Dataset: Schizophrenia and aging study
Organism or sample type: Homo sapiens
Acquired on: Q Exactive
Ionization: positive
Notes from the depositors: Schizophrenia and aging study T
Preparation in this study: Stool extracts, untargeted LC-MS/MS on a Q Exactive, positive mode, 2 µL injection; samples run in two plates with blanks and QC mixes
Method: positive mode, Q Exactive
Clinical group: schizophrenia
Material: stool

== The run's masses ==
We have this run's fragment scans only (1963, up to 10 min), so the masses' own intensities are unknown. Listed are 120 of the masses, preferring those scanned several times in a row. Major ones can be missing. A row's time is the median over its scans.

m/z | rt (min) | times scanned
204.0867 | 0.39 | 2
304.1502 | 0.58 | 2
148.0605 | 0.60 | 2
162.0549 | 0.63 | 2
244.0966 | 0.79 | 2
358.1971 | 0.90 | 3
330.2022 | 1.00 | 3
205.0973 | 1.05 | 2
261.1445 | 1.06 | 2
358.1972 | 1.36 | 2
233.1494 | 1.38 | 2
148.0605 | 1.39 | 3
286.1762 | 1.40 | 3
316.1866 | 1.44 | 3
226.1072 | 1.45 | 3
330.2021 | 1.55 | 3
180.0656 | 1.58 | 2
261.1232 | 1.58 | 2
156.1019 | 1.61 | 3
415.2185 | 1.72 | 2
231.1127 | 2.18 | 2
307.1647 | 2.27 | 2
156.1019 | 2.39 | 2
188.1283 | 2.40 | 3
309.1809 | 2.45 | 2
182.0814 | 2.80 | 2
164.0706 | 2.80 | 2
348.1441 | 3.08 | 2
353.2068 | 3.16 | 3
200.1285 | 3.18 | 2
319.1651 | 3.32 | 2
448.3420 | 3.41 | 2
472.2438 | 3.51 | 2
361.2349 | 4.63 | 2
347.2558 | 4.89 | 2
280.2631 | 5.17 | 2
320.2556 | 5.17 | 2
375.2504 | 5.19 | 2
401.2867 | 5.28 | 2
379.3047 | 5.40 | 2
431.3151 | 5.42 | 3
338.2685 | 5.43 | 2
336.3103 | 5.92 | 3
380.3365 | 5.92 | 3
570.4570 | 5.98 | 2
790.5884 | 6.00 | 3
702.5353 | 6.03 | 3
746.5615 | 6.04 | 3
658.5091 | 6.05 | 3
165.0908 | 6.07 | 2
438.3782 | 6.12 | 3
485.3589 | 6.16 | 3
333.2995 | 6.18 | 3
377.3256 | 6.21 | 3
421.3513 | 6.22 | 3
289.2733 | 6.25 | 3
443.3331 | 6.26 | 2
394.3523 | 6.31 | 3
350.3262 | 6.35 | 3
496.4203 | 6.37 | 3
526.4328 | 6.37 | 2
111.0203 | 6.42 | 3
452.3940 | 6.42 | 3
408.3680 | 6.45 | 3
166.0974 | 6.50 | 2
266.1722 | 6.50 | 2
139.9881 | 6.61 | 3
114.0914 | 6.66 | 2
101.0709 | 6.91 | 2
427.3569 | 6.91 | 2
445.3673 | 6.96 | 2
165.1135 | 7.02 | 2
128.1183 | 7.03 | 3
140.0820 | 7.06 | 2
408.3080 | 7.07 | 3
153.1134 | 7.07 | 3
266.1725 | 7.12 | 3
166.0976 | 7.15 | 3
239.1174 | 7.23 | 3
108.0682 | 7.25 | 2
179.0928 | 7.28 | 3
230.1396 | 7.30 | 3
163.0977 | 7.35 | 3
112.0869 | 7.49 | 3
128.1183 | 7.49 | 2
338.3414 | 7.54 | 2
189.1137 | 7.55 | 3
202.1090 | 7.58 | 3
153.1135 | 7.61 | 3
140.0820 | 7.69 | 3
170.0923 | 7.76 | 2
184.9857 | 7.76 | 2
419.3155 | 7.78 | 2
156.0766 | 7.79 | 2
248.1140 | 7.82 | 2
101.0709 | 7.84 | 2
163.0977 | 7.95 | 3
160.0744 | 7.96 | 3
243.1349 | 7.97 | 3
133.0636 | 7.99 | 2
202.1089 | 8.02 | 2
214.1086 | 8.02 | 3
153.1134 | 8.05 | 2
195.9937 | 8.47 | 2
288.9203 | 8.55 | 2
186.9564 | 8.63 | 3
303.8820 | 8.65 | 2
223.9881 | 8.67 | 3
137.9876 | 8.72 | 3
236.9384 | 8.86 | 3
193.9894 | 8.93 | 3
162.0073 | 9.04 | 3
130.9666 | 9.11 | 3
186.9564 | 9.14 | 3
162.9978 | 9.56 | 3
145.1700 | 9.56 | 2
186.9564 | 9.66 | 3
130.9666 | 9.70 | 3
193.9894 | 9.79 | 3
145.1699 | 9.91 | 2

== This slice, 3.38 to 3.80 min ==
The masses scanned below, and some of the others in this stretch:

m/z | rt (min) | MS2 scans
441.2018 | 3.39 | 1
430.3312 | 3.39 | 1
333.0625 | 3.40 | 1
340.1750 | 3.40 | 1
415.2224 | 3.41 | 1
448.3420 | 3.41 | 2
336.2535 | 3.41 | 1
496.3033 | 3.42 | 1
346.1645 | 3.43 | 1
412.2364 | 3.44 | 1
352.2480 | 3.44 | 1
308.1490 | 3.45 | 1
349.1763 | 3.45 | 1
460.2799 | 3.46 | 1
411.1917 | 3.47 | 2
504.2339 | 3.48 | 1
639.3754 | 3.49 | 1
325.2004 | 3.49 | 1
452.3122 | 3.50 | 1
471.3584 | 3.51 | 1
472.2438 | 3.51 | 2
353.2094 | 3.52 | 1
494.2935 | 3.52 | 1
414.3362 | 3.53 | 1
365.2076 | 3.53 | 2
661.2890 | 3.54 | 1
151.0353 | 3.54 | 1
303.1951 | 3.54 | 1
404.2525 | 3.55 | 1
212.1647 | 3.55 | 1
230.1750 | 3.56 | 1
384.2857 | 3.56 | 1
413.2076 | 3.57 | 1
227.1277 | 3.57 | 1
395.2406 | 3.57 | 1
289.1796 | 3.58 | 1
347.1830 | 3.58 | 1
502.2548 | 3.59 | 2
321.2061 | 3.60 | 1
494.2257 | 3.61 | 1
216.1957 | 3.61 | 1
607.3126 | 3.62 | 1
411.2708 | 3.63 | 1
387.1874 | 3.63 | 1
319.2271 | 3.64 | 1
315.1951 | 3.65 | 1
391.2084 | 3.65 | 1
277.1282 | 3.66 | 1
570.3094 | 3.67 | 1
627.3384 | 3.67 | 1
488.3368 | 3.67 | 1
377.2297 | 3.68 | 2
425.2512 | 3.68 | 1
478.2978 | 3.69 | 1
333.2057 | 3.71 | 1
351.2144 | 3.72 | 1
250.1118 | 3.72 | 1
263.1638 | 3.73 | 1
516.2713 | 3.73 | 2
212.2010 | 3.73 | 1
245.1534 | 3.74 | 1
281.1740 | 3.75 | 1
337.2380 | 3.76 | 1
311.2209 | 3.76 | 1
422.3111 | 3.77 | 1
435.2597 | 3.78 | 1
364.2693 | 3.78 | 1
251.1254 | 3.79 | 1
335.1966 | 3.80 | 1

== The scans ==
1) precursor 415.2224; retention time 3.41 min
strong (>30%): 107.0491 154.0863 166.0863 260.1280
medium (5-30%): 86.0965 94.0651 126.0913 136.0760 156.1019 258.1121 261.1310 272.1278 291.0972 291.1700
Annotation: Ion C23H31N2O5+, likely [M+H]+ of C23H30N2O5; structure open.
Annotated peaks: 86.0965 C5H12N+ | 94.0651 C6H8N+ | 107.0491 C7H7O+ | 126.0913 C7H12NO+ | 136.0760 C8H10NO+ | 154.0863 C8H12NO2+ | 156.1019 C8H14NO2+ | 166.0863 C9H12NO2+ | 258.1121 C15H16NO3+ | 260.1280 C15H18NO3+ | 272.1278 C16H18NO3+ | 291.0972 C14H15N2O5+ | 291.1700 C16H23N2O3+

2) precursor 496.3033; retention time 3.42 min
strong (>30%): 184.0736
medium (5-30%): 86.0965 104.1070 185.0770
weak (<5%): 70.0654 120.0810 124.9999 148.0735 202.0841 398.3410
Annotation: Lipid PC 15:0 (C23H46NO8P, [M+H]+); chains and positions are not fixed.
Annotated peaks: 86.0965 C5H12N+ | 104.1070 C5H14NO+ | 184.0736 C5H15NO4P+ | 202.0841 C5H17NO5P+

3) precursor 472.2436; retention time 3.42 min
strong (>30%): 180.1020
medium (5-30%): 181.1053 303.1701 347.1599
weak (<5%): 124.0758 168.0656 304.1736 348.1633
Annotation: Ion C25H34N3O6+, likely [M+H]+ of C25H33N3O6; structure open. A better scan would help confirm this.
Annotated peaks: 180.1020 C10H14NO2+ | 303.1701 C17H23N2O3+ | 347.1599 C18H23N2O5+

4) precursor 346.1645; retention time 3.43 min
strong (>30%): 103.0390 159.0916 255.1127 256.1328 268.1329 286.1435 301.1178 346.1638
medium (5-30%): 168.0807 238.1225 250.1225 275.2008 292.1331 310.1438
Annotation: Best ion formula, uncertain: C19H24NO5+.
Annotated peaks: 103.0390 C4H7O3+ | 168.0807 C12H10N+ | 238.1225 C16H16NO+ | 250.1225 C17H16NO+ | 256.1328 C16H18NO2+ (C3H6O3 lost) | 268.1329 C17H18NO2+ (C2H6O3 lost) | 286.1435 C17H20NO3+ (C2H4O2 lost) | 292.1331 C19H18NO2+ (3 H2O lost) | 310.1438 C19H20NO3+ (2 H2O lost) | 346.1638 precursor

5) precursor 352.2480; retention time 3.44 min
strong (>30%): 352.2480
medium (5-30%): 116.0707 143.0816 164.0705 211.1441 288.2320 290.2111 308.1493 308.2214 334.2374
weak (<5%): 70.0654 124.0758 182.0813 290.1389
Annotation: The ion is C20H34NO4+.
Annotated peaks: 70.0654 C4H8N+ | 116.0707 C5H10NO2+ | 124.0758 C7H10NO+ | 164.0705 C9H10NO2+ | 182.0813 C9H12NO3+ | 288.2320 C19H30NO+ (CH2O2 + H2O lost) | 290.2111 C18H28NO2+ (C2H6O2 lost) | 308.2214 C18H30NO3+ (C2H4O lost) | 334.2374 C20H32NO3+ (H2O lost) | 352.2480 precursor

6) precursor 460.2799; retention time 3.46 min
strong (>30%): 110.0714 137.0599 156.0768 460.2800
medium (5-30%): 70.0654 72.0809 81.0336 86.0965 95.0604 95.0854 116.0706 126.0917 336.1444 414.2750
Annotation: Ion C25H38N3O5+, likely [M+H]+ of C25H37N3O5; structure open.
Annotated peaks: 70.0654 C4H8N+ | 72.0809 C4H10N+ | 81.0336 C5H5O+ | 86.0965 C5H12N+ | 95.0604 C5H7N2+ | 95.0854 C7H11+ | 110.0714 C5H8N3+ | 116.0706 C5H10NO2+ | 126.0917 C7H12NO+ | 137.0599 C8H9O2+ | 156.0768 C6H10N3O2+ | 414.2750 C24H36N3O3+ (CH2O2 lost) | 460.2800 precursor

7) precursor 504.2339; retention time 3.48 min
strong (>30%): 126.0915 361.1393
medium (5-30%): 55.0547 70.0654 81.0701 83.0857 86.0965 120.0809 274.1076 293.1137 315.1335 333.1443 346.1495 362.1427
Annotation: Best ion formula, uncertain: C25H34N3O8+.
Annotated peaks: 55.0547 C4H7+ | 70.0654 C4H8N+ | 81.0701 C6H9+ | 83.0857 C6H11+ | 86.0965 C5H12N+ | 120.0809 C8H10N+ | 126.0915 C7H12NO+ | 274.1076 C15H16NO4+ | 293.1137 C14H17N2O5+ | 315.1335 C17H19N2O4+ | 333.1443 C17H21N2O5+ | 346.1495 C15H24NO8+ | 361.1393 C18H21N2O6+

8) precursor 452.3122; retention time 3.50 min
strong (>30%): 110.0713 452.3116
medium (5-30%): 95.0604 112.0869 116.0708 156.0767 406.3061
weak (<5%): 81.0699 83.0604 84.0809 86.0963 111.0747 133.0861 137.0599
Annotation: Ion C24H42N3O5+, likely [M+H]+ of C24H41N3O5; structure open. Likely class: Carboxylic acids and derivatives.
Chance of each structure for C24H41N3O5 [M+H]+: O=C(O)CCCCCCCCCCCCCCCCC(=O)NC(Cc1cnc[nH]1)C(=O)O (in silico): 0.12 | O=C(CCCCCCCC1OC1CCCCCCCCO)NC(Cc1cnc[nH]1)C(=O)O (in silico): 0.04 | other: 0.84
Annotated peaks: 81.0699 C6H9+ | 83.0604 C4H7N2+ | 84.0809 C5H10N+ | 86.0963 C5H12N+ | 95.0604 C5H7N2+ | 110.0713 C5H8N3+ | 112.0869 C5H10N3+ | 116.0708 C5H10NO2+ | 137.0599 C8H9O2+ | 156.0767 C6H10N3O2+ | 406.3061 C23H40N3O3+ (CH2O2 lost) | 452.3116 precursor

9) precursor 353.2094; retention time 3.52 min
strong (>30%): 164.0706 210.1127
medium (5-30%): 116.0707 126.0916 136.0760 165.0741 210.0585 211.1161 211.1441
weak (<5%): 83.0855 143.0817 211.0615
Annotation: Small ions: 136.0760 C8H10NO+, 126.0916 C7H12NO+, 116.0707 C5H10NO2+.

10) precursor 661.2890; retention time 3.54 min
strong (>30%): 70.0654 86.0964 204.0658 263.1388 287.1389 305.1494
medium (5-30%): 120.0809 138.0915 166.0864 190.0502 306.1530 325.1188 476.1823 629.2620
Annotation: Losses from the precursor: CH4O to 629.2620. Small ions: 166.0864 C9H12NO2+, 138.0915 C8H12NO+, 120.0809 C8H10N+, 86.0964 C5H12N+, 70.0654 C4H8N+. Commonly read as 120.0809 (phenylalanine immonium), 86.0964 (leucine or isoleucine immonium), 70.0654 (proline immonium), though other structures fit.

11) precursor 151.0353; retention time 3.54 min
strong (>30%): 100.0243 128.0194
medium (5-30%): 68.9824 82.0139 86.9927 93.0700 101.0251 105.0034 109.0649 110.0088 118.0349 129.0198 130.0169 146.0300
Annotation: Probably not a sample metabolite as such: magnesium adduct ion, MgC5H7N2O2+.

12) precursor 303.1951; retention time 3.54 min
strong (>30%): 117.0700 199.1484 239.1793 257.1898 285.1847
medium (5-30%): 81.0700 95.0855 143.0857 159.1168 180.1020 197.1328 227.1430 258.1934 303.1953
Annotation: The ion is C19H27O3+.
Annotated peaks: 81.0700 C6H9+ | 95.0855 C7H11+ | 117.0700 C9H9+ | 143.0857 C11H11+ | 159.1168 C12H15+ | 197.1328 C15H17+ | 199.1484 C15H19+ | 227.1430 C16H19O+ (C3H8O2 lost) | 239.1793 C18H23+ (CH2O2 + H2O lost) | 257.1898 C18H25O+ (CH2O2 lost) | 285.1847 C19H25O2+ (H2O lost) | 303.1953 precursor

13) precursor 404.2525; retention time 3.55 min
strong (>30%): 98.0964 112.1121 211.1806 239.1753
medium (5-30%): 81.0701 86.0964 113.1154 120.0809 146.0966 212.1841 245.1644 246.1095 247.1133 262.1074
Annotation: Small ions: 146.0966 C10H12N+, 120.0809 C8H10N+, 112.1121 C7H14N+, 98.0964 C6H12N+, 86.0964 C5H12N+, 81.0701 C6H9+.

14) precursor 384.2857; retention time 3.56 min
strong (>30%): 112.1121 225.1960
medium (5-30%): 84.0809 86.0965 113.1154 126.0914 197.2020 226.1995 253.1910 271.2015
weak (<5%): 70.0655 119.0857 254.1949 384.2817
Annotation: Ion C20H38N3O4+, likely [M+H]+ of C20H37N3O4; structure open.
Annotated peaks: 84.0809 C5H10N+ | 86.0965 C5H12N+ | 112.1121 C7H14N+ | 126.0914 C7H12NO+ | 197.2020 C12H25N2+ | 225.1960 C13H25N2O+ | 253.1910 C14H25N2O2+ | 271.2015 C14H27N2O3+ | 384.2817 precursor

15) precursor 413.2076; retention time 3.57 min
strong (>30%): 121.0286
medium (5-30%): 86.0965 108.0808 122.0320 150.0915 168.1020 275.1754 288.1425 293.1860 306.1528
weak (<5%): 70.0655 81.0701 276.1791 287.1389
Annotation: The ion is C23H29N2O5+.
Annotated peaks: 86.0965 C5H12N+ | 108.0808 C7H10N+ | 121.0286 C7H5O2+ | 150.0915 C9H12NO+ | 168.1020 C9H14NO2+ | 275.1754 C16H23N2O2+ | 293.1860 C16H25N2O3+

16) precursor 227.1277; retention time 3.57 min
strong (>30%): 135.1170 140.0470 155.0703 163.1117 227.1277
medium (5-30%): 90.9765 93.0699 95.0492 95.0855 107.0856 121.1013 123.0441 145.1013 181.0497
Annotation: The ion is C12H19O4+. A better scan would help confirm this.
Annotated peaks: 93.0699 C7H9+ | 95.0492 C6H7O+ | 95.0855 C7H11+ | 107.0856 C8H11+ | 121.1013 C9H13+ | 123.0441 C7H7O2+ | 135.1170 C10H15+ (C2H4O4 lost) | 140.0470 C7H8O3+• | 145.1013 C11H13+ | 155.0703 C8H11O3+ (C4H8O lost) | 163.1117 C11H15O+ (CH2O2 + H2O lost) | 227.1277 precursor

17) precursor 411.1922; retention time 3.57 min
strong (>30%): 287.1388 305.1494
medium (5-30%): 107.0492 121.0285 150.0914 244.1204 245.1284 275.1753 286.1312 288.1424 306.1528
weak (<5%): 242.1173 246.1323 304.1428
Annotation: Small ions: 150.0914 C9H12NO+, 107.0492 C7H7O+. Tentative formulas, best first: C23H27N2O5+ 0.12.

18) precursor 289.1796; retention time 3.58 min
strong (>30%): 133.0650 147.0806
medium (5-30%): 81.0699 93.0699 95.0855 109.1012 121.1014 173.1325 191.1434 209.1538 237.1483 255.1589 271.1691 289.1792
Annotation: The ion is C18H25O3+.
Annotated peaks: 81.0699 C6H9+ | 93.0699 C7H9+ | 95.0855 C7H11+ | 109.1012 C8H13+ | 121.1014 C9H13+ | 133.0650 C9H9O+ | 147.0806 C10H11O+ | 173.1325 C13H17+ | 191.1434 C13H19O+ (C5H6O2 lost) | 209.1538 C13H21O2+ (C5H4O lost) | 237.1483 C14H21O3+ (C4H4 lost) | 271.1691 C18H23O2+ (H2O lost) | 289.1792 precursor

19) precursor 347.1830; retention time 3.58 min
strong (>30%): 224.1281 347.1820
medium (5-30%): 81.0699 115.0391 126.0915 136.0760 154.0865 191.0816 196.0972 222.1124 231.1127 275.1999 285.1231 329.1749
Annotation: Small ions: 154.0865 C8H12NO2+, 136.0760 C8H10NO+, 126.0915 C7H12NO+, 115.0391 C5H7O3+, 81.0699 C6H9+.

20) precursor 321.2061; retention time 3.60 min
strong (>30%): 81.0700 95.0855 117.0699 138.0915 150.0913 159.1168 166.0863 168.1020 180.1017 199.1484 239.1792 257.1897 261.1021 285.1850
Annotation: Losses from the precursor: 2 H2O to 285.1850, CH2O2 + H2O to 257.1897. Small ions: 159.1168 C12H15+, 117.0699 C9H9+, 95.0855 C7H11+, 81.0700 C6H9+.

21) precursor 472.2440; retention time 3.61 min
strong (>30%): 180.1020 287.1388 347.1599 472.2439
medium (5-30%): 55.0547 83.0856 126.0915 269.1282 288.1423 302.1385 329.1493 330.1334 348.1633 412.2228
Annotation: Ion C25H34N3O6+, likely [M+H]+ of C25H33N3O6; structure open. Likely class: Tetrapyrroles and derivatives.
Annotated peaks: 55.0547 C4H7+ | 83.0856 C6H11+ | 126.0915 C7H12NO+ | 180.1020 C10H14NO2+ | 269.1282 C16H17N2O2+ | 287.1388 C16H19N2O3+ | 302.1385 C17H20NO4+ | 329.1493 C18H21N2O4+ | 330.1334 C18H20NO5+ | 347.1599 C18H23N2O5+ | 412.2228 C23H30N3O4+ (C2H4O2 lost) | 472.2439 precursor

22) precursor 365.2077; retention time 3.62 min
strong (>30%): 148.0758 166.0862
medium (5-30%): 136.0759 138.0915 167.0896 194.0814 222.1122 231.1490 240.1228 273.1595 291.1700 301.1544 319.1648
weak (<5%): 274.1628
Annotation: Best ion formula, uncertain: C19H29N2O5+.
Annotated peaks: 136.0759 C8H10NO+ | 138.0915 C8H12NO+ | 148.0758 C9H10NO+ | 166.0862 C9H12NO2+ | 194.0814 C10H12NO3+ | 222.1122 C12H16NO3+ | 231.1490 C14H19N2O+ | 240.1228 C12H18NO4+ | 273.1595 C16H21N2O2+ (C3H8O3 lost) | 291.1700 C16H23N2O3+ (C3H6O2 lost) | 301.1544 C17H21N2O3+ | 319.1648 C17H23N2O4+ (C2H6O lost)

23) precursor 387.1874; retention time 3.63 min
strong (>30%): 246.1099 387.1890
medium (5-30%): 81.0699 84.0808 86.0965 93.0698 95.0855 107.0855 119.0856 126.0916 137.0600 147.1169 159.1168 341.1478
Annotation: Best ion formula, uncertain: C19H28N2NaO5+. A better scan would help confirm this.
Annotated peaks: 81.0699 C6H9+ | 84.0808 C5H10N+ | 86.0965 C5H12N+ | 93.0698 C7H9+ | 95.0855 C7H11+ | 107.0855 C8H11+ | 119.0856 C9H11+ | 126.0916 C7H12NO+ | 137.0600 C8H9O2+ | 147.1169 C11H15+ | 159.1168 C12H15+ | 246.1099 C12H17NNaO3+ | 341.1478 C17H22N2NaO4+ (C2H6O lost) | 387.1890 precursor

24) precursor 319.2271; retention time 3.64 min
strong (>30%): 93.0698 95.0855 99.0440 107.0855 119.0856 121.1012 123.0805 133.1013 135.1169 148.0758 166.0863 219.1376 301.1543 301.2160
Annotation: The ion is C20H31O3+.
Annotated peaks: 93.0698 C7H9+ | 95.0855 C7H11+ | 99.0440 C5H7O2+ | 107.0855 C8H11+ | 119.0856 C9H11+ | 121.1012 C9H13+ | 123.0805 C8H11O+ | 133.1013 C10H13+ | 135.1169 C10H15+ | 219.1376 C14H19O2+ | 301.2160 C20H29O2+ (H2O lost)

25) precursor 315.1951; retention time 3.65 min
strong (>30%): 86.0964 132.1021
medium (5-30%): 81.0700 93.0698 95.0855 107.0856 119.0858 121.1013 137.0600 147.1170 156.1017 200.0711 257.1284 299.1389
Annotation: Small ions: 147.1170 C11H15+, 137.0600 C8H9O2+, 121.1013 C9H13+, 119.0858 C9H11+, 107.0856 C8H11+, 95.0855 C7H11+, 93.0698 C7H9+, 86.0964 C5H12N+, 81.0700 C6H9+. Commonly read as 86.0964 (leucine or isoleucine immonium), though other structures fit.

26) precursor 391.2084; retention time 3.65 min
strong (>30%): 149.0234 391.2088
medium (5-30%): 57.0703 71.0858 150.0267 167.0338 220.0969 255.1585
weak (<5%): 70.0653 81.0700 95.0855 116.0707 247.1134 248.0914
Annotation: Best ion formula, uncertain: C20H32NaO6+.
Annotated peaks: 57.0703 C4H9+ | 71.0858 C5H11+ | 149.0234 C8H5O3+ | 167.0338 C8H7O4+ | 255.1585 C14H23O4+ | 391.2088 precursor

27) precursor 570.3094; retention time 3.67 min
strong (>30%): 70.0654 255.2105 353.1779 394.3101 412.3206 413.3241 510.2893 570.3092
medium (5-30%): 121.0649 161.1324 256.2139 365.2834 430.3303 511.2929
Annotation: Ion C29H48NO8S+, likely [M+H]+ of C29H47NO8S; structure open. Likely class: Steroids and steroid derivatives.
Annotated peaks: 70.0654 C4H8N+ | 121.0649 C8H9O+ | 161.1324 C12H17+ | 255.2105 C19H27+ | 353.1779 C19H29O4S+ | 365.2834 C26H37O+ | 394.3101 C27H40NO+ | 412.3206 C27H42NO2+ | 430.3303 C27H44NO3+ | 510.2893 C27H44NO6S+ (C2H4O2 lost) | 570.3092 precursor

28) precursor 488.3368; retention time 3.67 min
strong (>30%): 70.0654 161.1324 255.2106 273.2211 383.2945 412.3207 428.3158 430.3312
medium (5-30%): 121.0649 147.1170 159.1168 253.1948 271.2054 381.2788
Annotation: The ion is C29H46NO5+.
Annotated peaks: 70.0654 C4H8N+ | 121.0649 C8H9O+ | 147.1170 C11H15+ | 159.1168 C12H15+ | 161.1324 C12H17+ | 253.1948 C19H25+ | 255.2106 C19H27+ | 271.2054 C19H27O+ | 273.2211 C19H29O+ | 381.2788 C26H37O2+ | 383.2945 C26H39O2+ | 412.3207 C27H42NO2+ (C2H4O3 lost) | 428.3158 C27H42NO3+ (C2H4O2 lost) | 430.3312 C27H44NO3+ (C2H2O2 lost)

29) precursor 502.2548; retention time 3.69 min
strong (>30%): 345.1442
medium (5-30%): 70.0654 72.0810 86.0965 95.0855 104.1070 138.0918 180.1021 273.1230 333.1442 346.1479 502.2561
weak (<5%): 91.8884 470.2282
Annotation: Ion C26H36N3O7+, likely [M+H]+ of C26H35N3O7; structure open. A better scan would help confirm this.
Annotated peaks: 70.0654 C4H8N+ | 72.0810 C4H10N+ | 86.0965 C5H12N+ | 95.0855 C7H11+ | 104.1070 C5H14NO+ | 138.0918 C8H12NO+ | 180.1021 C10H14NO2+ | 273.1230 C15H17N2O3+ | 333.1442 C17H21N2O5+ | 345.1442 C18H21N2O5+ | 470.2282 C25H32N3O6+ (CH4O lost) | 502.2561 precursor

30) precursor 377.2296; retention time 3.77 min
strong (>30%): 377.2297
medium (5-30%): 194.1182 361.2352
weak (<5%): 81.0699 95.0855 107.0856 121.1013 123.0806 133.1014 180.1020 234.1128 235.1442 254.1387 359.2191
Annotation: Losses from the precursor: H2O to 359.2191. Small ions: 133.1014 C10H13+, 123.0806 C8H11O+, 121.1013 C9H13+, 107.0856 C8H11+, 95.0855 C7H11+, 81.0699 C6H9+.

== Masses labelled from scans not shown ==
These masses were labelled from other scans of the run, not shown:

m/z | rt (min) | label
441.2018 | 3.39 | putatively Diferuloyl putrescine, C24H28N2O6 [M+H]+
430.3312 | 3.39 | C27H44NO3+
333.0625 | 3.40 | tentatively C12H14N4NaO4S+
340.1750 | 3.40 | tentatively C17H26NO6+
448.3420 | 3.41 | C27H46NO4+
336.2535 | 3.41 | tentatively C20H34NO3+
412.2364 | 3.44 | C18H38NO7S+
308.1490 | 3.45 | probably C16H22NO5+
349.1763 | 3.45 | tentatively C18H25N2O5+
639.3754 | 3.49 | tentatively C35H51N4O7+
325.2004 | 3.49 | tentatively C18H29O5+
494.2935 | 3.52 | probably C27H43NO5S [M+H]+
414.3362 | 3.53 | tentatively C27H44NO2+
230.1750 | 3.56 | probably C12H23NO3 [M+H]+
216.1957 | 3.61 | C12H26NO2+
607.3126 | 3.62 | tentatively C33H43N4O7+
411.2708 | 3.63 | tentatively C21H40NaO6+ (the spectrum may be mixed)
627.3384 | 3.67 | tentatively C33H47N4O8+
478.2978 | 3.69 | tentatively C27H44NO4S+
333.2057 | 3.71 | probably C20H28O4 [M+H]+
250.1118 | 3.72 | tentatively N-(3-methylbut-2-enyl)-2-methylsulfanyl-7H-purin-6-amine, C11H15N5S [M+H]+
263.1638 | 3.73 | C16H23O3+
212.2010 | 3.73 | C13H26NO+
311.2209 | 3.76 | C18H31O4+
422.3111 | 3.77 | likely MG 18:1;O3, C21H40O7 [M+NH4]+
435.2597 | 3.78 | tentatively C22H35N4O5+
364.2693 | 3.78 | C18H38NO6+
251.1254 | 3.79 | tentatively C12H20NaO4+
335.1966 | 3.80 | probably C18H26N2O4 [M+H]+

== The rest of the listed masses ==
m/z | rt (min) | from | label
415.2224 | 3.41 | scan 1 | probably C23H30N2O5 [M+H]+
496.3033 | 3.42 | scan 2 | PC 15:0, C23H46NO8P [M+H]+
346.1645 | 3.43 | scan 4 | tentatively C19H24NO5+
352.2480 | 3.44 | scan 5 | C20H34NO4+
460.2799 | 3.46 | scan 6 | probably C25H37N3O5 [M+H]+
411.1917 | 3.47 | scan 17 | not assigned
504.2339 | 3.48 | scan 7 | tentatively C25H34N3O8+
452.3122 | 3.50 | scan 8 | probably C24H41N3O5 [M+H]+
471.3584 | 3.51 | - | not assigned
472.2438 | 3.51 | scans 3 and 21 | probably C25H33N3O6 [M+H]+
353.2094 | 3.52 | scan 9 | not assigned
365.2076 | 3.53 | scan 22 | tentatively C19H29N2O5+
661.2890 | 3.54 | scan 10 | not assigned
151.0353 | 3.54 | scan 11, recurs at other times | probably a magnesium adduct ion (perhaps background, or a peak's tail)
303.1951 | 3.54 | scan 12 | C19H27O3+
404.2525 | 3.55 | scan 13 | not assigned
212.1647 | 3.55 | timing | probably [M+H-H2O]+ of the molecule that gives 230.1750 (C12H23NO3)
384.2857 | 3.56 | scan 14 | probably C20H37N3O4 [M+H]+
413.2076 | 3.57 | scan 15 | C23H29N2O5+
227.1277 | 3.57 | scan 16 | probably C12H19O4+
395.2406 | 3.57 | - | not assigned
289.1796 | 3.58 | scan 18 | C18H25O3+
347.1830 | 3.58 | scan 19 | not assigned
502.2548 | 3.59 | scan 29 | probably C26H35N3O7 [M+H]+
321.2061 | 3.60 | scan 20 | not assigned
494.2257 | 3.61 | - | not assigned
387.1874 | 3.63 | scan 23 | tentatively C19H28N2NaO5+
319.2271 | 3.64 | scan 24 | C20H31O3+
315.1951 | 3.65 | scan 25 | not assigned
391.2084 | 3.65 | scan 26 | tentatively C20H32NaO6+
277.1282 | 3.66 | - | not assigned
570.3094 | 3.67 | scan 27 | probably C29H47NO8S [M+H]+
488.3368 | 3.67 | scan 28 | C29H46NO5+
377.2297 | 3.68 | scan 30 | not assigned
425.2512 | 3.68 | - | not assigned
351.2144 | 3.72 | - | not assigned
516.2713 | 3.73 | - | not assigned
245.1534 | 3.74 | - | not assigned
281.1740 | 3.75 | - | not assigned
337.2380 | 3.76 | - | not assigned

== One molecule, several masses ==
- At 3.56 min, 2 masses probably come from one molecule, C12H23NO3: 230.1750 [M+H]+ and 212.1647 [M+H-H2O]+.